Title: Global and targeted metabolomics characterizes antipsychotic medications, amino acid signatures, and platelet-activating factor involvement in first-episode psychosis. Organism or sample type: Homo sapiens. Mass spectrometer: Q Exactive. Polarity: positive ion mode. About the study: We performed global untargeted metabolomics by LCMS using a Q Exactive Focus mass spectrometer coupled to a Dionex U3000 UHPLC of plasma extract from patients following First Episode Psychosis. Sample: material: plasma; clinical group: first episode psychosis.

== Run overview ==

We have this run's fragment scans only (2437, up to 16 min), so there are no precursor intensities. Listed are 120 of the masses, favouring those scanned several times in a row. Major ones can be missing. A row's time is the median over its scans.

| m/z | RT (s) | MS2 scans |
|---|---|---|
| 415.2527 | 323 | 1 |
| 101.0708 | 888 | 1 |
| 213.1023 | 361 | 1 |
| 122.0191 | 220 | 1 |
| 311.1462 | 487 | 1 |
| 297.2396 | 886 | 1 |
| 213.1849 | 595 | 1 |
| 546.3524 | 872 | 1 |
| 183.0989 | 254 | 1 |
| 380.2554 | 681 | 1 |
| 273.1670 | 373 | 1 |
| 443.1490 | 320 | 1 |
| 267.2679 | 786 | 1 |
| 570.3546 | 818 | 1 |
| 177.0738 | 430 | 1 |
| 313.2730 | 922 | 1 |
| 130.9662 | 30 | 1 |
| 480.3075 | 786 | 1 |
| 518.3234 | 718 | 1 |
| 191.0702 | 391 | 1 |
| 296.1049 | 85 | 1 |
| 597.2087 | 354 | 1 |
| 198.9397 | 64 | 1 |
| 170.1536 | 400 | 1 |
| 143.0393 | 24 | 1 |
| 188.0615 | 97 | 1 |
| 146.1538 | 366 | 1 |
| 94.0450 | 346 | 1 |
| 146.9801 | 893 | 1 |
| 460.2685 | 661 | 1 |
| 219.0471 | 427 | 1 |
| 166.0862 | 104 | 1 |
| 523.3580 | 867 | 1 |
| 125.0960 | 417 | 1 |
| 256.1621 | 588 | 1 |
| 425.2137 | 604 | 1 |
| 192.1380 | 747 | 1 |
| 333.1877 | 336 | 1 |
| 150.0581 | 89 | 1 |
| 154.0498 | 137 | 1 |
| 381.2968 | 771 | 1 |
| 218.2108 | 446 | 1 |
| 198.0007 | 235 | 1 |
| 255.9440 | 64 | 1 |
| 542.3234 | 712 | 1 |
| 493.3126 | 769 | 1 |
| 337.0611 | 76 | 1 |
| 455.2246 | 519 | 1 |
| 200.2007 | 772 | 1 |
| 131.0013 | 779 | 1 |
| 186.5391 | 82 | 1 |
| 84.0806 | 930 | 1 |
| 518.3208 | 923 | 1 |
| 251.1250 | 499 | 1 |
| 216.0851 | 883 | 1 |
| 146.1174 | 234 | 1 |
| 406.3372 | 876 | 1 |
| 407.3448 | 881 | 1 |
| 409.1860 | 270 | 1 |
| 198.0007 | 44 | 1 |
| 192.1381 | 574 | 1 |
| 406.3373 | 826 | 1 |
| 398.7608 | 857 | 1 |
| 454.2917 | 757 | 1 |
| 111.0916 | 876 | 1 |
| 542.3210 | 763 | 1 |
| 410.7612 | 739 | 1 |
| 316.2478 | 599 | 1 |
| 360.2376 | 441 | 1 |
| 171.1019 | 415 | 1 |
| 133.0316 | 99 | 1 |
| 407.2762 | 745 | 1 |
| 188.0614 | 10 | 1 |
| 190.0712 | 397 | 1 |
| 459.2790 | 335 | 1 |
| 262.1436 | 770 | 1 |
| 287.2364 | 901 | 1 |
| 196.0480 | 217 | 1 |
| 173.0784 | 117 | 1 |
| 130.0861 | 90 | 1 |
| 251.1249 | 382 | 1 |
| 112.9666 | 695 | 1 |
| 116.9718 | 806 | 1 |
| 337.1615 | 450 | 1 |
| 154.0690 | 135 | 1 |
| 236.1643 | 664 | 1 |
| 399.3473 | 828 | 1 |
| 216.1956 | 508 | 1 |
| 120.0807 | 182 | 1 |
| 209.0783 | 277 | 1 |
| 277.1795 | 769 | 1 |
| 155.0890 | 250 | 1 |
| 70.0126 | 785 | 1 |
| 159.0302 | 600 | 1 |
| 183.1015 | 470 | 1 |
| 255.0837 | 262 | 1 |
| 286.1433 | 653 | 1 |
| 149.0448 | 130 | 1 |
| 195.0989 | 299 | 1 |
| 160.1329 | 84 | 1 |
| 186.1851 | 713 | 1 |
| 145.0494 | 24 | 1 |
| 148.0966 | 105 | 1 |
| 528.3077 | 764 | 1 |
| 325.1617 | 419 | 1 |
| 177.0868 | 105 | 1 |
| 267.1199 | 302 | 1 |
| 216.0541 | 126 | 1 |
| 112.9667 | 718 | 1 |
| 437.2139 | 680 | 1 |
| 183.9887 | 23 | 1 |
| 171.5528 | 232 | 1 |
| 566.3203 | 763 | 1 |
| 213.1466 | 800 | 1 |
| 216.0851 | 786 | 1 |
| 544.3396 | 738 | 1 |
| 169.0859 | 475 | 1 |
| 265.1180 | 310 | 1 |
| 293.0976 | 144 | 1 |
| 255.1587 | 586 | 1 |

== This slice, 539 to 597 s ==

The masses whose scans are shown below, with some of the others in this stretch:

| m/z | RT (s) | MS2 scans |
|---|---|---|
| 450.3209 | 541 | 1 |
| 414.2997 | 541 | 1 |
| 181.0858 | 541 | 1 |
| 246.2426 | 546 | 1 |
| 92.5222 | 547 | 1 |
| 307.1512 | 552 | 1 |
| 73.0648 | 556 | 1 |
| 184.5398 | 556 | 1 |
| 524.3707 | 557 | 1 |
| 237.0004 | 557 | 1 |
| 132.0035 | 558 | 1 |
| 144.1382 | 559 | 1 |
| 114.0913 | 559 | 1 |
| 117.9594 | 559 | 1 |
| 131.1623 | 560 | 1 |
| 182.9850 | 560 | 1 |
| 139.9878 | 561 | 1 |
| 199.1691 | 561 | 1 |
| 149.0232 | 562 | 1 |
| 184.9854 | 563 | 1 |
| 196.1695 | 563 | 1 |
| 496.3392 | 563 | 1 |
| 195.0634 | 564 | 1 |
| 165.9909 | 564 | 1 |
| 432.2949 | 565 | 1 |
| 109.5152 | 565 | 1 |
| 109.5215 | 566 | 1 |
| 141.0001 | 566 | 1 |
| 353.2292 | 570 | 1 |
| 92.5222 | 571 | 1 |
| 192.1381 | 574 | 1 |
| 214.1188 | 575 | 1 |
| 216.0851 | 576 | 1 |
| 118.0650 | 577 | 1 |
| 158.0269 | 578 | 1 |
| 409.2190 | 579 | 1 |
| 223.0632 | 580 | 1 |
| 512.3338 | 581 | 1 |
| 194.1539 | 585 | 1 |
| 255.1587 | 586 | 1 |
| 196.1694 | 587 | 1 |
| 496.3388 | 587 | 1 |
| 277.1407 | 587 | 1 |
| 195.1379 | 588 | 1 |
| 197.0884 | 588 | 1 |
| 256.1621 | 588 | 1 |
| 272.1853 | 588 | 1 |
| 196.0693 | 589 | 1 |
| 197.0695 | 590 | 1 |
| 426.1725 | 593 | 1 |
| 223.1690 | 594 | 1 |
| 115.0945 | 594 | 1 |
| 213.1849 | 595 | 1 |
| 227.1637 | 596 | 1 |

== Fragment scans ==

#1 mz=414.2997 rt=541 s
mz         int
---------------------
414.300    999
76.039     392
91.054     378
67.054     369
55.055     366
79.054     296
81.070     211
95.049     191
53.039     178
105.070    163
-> The ion is C26H40NO3+. Likely class: Steroids and steroid derivatives.
Peak assignments:
414.300 = C26H40NO3+ (precursor)
105.070 = C8H9+
95.049 = C6H7O+
91.054 = C7H7+
81.070 = C6H9+
79.054 = C6H7+
76.039 = C2H6NO2+
67.054 = C5H7+
55.055 = C4H7+
53.039 = C4H5+

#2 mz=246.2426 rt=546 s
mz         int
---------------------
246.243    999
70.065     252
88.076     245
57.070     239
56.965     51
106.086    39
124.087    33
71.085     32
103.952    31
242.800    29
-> The ion is C14H32NO2+.
Peak assignments:
246.243 = C14H32NO2+ (precursor)
71.085 = C5H11+
57.070 = C4H9+

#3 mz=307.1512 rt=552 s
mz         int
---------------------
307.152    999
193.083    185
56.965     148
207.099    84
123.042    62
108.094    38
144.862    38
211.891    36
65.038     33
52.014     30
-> C15H24NaO5+; most likely C15H24O5 as [M+Na]+. No structure assigned.
Peak assignments:
307.152 = C15H24NaO5+ (precursor)
207.099 = C10H16NaO3+
193.083 = C9H14NaO3+
123.042 = C5H8NaO2+
65.038 = C5H5+

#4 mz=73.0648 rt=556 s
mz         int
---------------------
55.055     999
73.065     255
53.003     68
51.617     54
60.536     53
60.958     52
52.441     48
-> C4H9O+; most likely C4H8O as [M+H]+. No structure assigned.
Ranked candidates for C4H8O [M+H]+:
Tetrahydrofuran, C1CCOC1: 34%
Butanone, CCC(C)=O: 8%
2-methylpropanal, CC(C)C=O: 6%
Cyclobutanol, OC1CCC1: 3%
other: 49%
Peak assignments:
73.065 = C4H9O+ (precursor)
55.055 = C4H7+ loss of H2O

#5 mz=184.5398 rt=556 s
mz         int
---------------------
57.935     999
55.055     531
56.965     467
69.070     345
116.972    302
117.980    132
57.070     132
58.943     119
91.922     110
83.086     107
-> Likely inorganic or metal-containing ion.

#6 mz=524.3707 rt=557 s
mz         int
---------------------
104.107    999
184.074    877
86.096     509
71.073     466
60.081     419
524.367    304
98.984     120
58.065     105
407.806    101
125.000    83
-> LPC 18:0, C26H54NO7P, [M+H]+; lysophosphatidylcholine by its class-specific fragments. The spectrum gives chain length, not branching or attachment site.
Peak assignments:
524.367 = C26H55NO7P+ (precursor)
184.074 = C5H15NO4P+
125.000 = C2H6O4P+
104.107 = C5H14NO+
98.984 = H4O4P+
86.096 = C5H12N+
60.081 = C3H10N+
58.065 = C3H8N+

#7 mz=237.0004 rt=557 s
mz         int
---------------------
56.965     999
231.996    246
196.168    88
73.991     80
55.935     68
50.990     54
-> Likely calcium adduct ion: CaC8H9N2O2S+.

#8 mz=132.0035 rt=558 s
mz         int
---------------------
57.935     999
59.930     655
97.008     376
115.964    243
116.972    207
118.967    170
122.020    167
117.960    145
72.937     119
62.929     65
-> Likely inorganic or metal-containing ion.

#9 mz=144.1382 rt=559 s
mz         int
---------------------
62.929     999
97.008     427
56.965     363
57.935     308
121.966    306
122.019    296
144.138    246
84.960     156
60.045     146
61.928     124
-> C8H18NO+; most likely C8H17NO as [M+H]+. No structure assigned. Much of the strong signal is not assigned to this ion.

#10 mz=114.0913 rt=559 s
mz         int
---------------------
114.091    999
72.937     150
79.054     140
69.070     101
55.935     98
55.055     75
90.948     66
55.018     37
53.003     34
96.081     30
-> The ion is C6H12NO+.
Peak assignments:
114.091 = C6H12NO+ (precursor)
96.081 = C6H10N+ loss of H2O
79.054 = C6H7+ loss of H2O + NH3
69.070 = C5H9+ loss of CH3NO
55.055 = C4H7+ loss of C2H5NO
55.018 = C3H3O+ loss of C3H9N
53.003 = C3HO+

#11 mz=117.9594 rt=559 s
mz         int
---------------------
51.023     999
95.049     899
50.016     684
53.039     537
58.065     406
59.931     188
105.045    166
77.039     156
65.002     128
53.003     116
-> Unknown.

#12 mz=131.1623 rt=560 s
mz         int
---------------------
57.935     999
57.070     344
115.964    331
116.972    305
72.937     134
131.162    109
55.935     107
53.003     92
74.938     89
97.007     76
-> Likely inorganic or metal-containing ion.

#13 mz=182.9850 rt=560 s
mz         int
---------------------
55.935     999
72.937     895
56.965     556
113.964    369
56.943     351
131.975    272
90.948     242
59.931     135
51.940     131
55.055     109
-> Likely inorganic or metal-containing ion.

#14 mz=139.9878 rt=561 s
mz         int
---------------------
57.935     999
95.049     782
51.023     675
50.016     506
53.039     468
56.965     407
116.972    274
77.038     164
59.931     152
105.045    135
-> No confident match or formula.

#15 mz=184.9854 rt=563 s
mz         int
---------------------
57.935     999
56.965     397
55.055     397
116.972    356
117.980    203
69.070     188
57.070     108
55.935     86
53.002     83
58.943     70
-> Likely inorganic or metal-containing ion.

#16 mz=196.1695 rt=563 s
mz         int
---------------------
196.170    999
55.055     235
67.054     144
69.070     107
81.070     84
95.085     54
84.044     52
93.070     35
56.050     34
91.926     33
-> C12H22NO+; most likely C12H21NO as [M+H]+. No structure assigned.
Ranked candidates for C12H21NO [M+H]+:
5-[(E)-oct-1-enyl]pyrrolidin-2-one, CCCCCCC=CC1CCC(=O)N1: 16%
other: 84%
Peak assignments:
196.170 = C12H22NO+ (precursor)
95.085 = C7H11+
93.070 = C7H9+
84.044 = C4H6NO+
81.070 = C6H9+
69.070 = C5H9+
67.054 = C5H7+
56.050 = C3H6N+
55.055 = C4H7+

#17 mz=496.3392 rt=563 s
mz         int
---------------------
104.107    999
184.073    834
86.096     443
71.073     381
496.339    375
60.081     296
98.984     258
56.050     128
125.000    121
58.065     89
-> LPC 16:0, C24H50NO7P, [M+H]+; lysophosphatidylcholine by its class-specific fragments.
Peak assignments:
496.339 = C24H51NO7P+ (precursor)
184.073 = C5H15NO4P+
125.000 = C2H6O4P+
104.107 = C5H14NO+
98.984 = H4O4P+
86.096 = C5H12N+
60.081 = C3H10N+
58.065 = C3H8N+
56.050 = C3H6N+

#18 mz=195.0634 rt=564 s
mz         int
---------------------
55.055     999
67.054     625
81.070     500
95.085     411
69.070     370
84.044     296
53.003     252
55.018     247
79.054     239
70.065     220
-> Low-mass fragments fit 95.085 C7H11+, 84.044 C4H6NO+, 81.070 C6H9+, 79.054 C6H7+, 69.070 C5H9+, 67.054 C5H7+, 55.055 C4H7+, 55.018 C3H3O+. Commonly read as 84.044 (glutamate or glutamine fragment), though other structures fit.

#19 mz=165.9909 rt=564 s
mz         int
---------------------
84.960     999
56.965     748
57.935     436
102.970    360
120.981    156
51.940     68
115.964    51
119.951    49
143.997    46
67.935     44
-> Likely inorganic or metal-containing ion.

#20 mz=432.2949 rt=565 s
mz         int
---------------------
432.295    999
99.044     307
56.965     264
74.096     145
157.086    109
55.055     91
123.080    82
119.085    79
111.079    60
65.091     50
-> Low-mass fragments fit 123.080 C8H11O+, 119.085 C9H11+, 99.044 C5H7O2+, 74.096 C4H12N+, 55.055 C4H7+.

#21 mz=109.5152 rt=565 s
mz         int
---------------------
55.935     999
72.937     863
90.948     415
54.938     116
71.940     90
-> Likely inorganic or metal-containing ion.

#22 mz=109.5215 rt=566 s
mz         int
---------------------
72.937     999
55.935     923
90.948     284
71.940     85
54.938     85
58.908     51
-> Likely inorganic or metal-containing ion.

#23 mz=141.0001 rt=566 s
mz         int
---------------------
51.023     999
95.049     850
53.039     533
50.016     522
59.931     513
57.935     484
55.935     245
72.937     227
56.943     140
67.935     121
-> [M+H-H2O]+ of C6H6O3S, probably Benzenesulfonic acid, O=S(=O)(O)c1ccccc1. Much of the strong signal is not assigned to this ion.

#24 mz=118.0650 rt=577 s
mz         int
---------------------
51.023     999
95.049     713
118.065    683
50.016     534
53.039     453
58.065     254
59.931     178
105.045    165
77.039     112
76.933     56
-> The ion is C8H8N+.
Peak assignments:
118.065 = C8H8N+ (precursor)
77.039 = C6H5+ loss of C2H3N
53.039 = C4H5+ loss of C4H3N
51.023 = C4H3+ loss of C4H5N
50.016 = C4H2+•

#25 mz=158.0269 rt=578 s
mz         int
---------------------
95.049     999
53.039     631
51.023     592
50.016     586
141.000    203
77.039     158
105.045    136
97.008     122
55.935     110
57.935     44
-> C6H7NO2S, [M+H]+: Benzenesulfonamide or an isomer (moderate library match). NS(=O)(=O)c1ccccc1.
Peak assignments:
95.049 = C6H7O+ loss of HNOS
77.039 = C6H5+ loss of H3NO2S
53.039 = C4H5+
51.023 = C4H3+
50.016 = C4H2+•

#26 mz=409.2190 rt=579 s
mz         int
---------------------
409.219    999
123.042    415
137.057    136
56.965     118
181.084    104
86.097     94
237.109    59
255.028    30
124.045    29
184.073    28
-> Low-mass fragments fit 86.097 C5H12N+.

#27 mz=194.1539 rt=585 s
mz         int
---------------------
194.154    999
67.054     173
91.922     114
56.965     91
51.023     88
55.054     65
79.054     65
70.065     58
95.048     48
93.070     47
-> The ion is C12H20NO+.
Peak assignments:
194.154 = C12H20NO+ (precursor)
95.048 = C6H7O+ loss of C6H13N
93.070 = C7H9+
79.054 = C6H7+
70.065 = C4H8N+
67.054 = C5H7+
55.054 = C4H7+
51.023 = C4H3+

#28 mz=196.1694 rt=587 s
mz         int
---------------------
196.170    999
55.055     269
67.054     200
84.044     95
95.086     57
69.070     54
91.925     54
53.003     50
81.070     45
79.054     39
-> C12H22NO+; most likely C12H21NO as [M+H]+. No structure assigned.
Ranked candidates for C12H21NO [M+H]+:
5-[(E)-oct-1-enyl]pyrrolidin-2-one, CCCCCCC=CC1CCC(=O)N1: 16%
other: 84%
Peak assignments:
196.170 = C12H22NO+ (precursor)
95.086 = C7H11+
84.044 = C4H6NO+
81.070 = C6H9+
79.054 = C6H7+
69.070 = C5H9+
67.054 = C5H7+
55.055 = C4H7+
53.003 = C3HO+

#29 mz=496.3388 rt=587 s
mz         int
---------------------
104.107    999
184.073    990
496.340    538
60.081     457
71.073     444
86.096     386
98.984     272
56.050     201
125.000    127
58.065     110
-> lysophosphatidylcholine; LPC 16:0; C24H50NO7P; [M+H]+. Branching and the place of the chain on the backbone are not determined.
Peak assignments:
496.340 = C24H51NO7P+ (precursor)
184.073 = C5H15NO4P+
125.000 = C2H6O4P+
104.107 = C5H14NO+
98.984 = H4O4P+
86.096 = C5H12N+
60.081 = C3H10N+
58.065 = C3H8N+
56.050 = C3H6N+

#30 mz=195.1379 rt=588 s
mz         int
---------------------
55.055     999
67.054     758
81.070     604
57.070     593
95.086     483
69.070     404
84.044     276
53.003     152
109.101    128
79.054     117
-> The ion is C12H19O2+.
Peak assignments:
109.101 = C8H13+ loss of C4H6O2
95.086 = C7H11+
81.070 = C6H9+
79.054 = C6H7+
69.070 = C5H9+
67.054 = C5H7+
57.070 = C4H9+
55.055 = C4H7+
53.003 = C3HO+

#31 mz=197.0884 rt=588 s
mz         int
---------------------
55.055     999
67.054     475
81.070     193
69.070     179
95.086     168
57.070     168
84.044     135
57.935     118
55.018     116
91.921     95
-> Low-mass fragments fit 84.044 C4H6NO+, 69.070 C5H9+, 67.054 C5H7+, 57.070 C4H9+, 55.055 C4H7+, 55.018 C3H3O+.

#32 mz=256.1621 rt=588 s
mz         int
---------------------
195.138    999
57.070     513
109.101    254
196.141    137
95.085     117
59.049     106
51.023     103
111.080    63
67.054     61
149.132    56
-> Ion formula probably C14H23O4+. What was isolated is the M+1 isotope of that ion.

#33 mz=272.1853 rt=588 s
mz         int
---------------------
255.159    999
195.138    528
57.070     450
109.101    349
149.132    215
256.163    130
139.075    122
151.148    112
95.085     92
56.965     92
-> The ion is C14H26NO4+.
Peak assignments:
255.159 = C14H23O4+ loss of NH3
195.138 = C12H19O2+ loss of C2H7NO2
151.148 = C11H19+
149.132 = C11H17+
139.075 = C8H11O2+
109.101 = C8H13+
95.085 = C7H11+
57.070 = C4H9+

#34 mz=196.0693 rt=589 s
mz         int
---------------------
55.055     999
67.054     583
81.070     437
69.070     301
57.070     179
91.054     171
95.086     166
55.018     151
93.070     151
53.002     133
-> Low-mass fragments fit 55.018 C3H3O+.

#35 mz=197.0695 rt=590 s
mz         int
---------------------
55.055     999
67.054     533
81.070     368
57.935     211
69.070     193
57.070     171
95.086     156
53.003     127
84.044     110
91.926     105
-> Low-mass fragments fit 81.070 C6H9+, 67.054 C5H7+, 57.070 C4H9+, 55.055 C4H7+.

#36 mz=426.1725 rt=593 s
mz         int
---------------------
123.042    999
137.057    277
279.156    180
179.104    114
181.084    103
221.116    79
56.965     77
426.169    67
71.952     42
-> Ranked ion formulas (unconfirmed): C18H29NNaO9+, score 0.49.

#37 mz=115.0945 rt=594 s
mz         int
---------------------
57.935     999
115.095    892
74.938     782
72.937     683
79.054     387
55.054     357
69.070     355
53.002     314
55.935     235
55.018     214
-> The ion is C6H12NO+. What was isolated is the M+1 isotope of that ion.

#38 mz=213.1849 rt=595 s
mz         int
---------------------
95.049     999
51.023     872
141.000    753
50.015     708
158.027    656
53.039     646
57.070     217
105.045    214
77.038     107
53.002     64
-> Ion formula probably C13H25O2+.
Peak assignments:
95.049 = C6H7O+
77.038 = C6H5+
57.070 = C4H9+
53.039 = C4H5+
53.002 = C3HO+
51.023 = C4H3+
50.015 = C4H2+•

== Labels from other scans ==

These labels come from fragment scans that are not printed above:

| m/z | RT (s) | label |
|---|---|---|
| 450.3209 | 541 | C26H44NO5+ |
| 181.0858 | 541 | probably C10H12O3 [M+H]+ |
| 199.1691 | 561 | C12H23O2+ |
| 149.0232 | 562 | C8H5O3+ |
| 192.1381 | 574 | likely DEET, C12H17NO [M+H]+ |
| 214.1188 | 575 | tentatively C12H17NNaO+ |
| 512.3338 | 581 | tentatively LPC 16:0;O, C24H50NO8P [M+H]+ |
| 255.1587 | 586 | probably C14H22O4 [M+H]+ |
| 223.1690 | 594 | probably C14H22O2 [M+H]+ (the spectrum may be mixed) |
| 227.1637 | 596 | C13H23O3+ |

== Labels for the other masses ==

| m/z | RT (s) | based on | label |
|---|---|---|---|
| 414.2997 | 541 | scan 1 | C26H40NO3+ |
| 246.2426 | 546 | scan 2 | C14H32NO2+ |
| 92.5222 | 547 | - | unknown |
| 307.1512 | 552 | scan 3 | probably C15H24O5 [M+Na]+ |
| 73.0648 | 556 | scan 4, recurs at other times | probably C4H8O [M+H]+ (perhaps background, or a peak's tail) |
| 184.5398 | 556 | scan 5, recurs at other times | probably an inorganic or metal-containing ion (perhaps background, or a peak's tail) |
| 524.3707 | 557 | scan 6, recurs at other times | LPC 18:0, C26H54NO7P [M+H]+ (perhaps background, or a peak's tail) |
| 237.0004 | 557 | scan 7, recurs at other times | probably a calcium adduct ion (perhaps background, or a peak's tail) |
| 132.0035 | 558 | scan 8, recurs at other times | probably an inorganic or metal-containing ion (perhaps background, or a peak's tail) |
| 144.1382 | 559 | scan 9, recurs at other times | probably C8H17NO [M+H]+ (the spectrum may be mixed) (perhaps background, or a peak's tail) |
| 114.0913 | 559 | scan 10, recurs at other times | C6H12NO+ (perhaps background, or a peak's tail) |
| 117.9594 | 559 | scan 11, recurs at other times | unknown (perhaps background, or a peak's tail) |
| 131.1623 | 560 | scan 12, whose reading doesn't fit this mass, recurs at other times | unknown (perhaps background, or a peak's tail) |
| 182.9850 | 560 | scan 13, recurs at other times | probably an inorganic or metal-containing ion (perhaps background, or a peak's tail) |
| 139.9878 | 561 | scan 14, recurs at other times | unknown (perhaps background, or a peak's tail) |
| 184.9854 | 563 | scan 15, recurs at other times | probably an inorganic or metal-containing ion (perhaps background, or a peak's tail) |
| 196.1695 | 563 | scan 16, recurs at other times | probably C12H21NO [M+H]+ (perhaps background, or a peak's tail) |
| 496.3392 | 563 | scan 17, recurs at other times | LPC 16:0, C24H50NO7P [M+H]+ (perhaps background, or a peak's tail) |
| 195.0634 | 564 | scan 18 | unknown |
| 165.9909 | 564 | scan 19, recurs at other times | probably an inorganic or metal-containing ion (perhaps background, or a peak's tail) |
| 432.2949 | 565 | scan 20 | unknown |
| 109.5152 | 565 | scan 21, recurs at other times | probably an inorganic or metal-containing ion (perhaps background, or a peak's tail) |
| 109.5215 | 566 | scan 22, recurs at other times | probably an inorganic or metal-containing ion (perhaps background, or a peak's tail) |
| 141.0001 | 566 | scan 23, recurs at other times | likely Benzenesulfonic acid, C6H6O3S [M+H-H2O]+ (the spectrum may be mixed), usually a lab contaminant (perhaps background, or a peak's tail) |
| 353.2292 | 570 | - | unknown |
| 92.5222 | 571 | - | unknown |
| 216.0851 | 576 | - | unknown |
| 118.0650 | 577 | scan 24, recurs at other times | C8H8N+ (perhaps background, or a peak's tail) |
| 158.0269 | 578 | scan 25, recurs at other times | tentatively Benzenesulfonamide or an isomer, C6H7NO2S [M+H]+ (perhaps background, or a peak's tail) |
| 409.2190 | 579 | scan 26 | unknown |
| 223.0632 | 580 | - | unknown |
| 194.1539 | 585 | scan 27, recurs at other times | C12H20NO+ (perhaps background, or a peak's tail) |
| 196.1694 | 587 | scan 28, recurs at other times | probably C12H21NO [M+H]+ (perhaps background, or a peak's tail) |
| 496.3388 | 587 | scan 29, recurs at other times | LPC 16:0, C24H50NO7P [M+H]+ (perhaps background, or a peak's tail) |
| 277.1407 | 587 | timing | probably [M+Na]+ of the molecule that gives 255.1587 (C14H22O4) |
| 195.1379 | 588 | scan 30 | C12H19O2+ |
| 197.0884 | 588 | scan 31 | unknown |
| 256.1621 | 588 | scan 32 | perhaps an isotope peak of C14H23O4+ |
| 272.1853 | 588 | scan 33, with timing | probably [M+NH4]+ of the molecule that gives 255.1587 (C14H22O4) |
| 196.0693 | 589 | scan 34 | unknown |
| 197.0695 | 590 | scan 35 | unknown |
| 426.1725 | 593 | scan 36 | unknown |
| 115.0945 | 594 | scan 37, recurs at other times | perhaps an isotope peak of C6H12NO+ (perhaps background, or a peak's tail) |
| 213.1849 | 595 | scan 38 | tentatively C13H25O2+ |

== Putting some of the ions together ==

- At 586 s, 3 masses probably come from one molecule, C14H22O4: 255.1587 [M+H]+, 277.1407 [M+Na]+ and 272.1853 [M+NH4]+.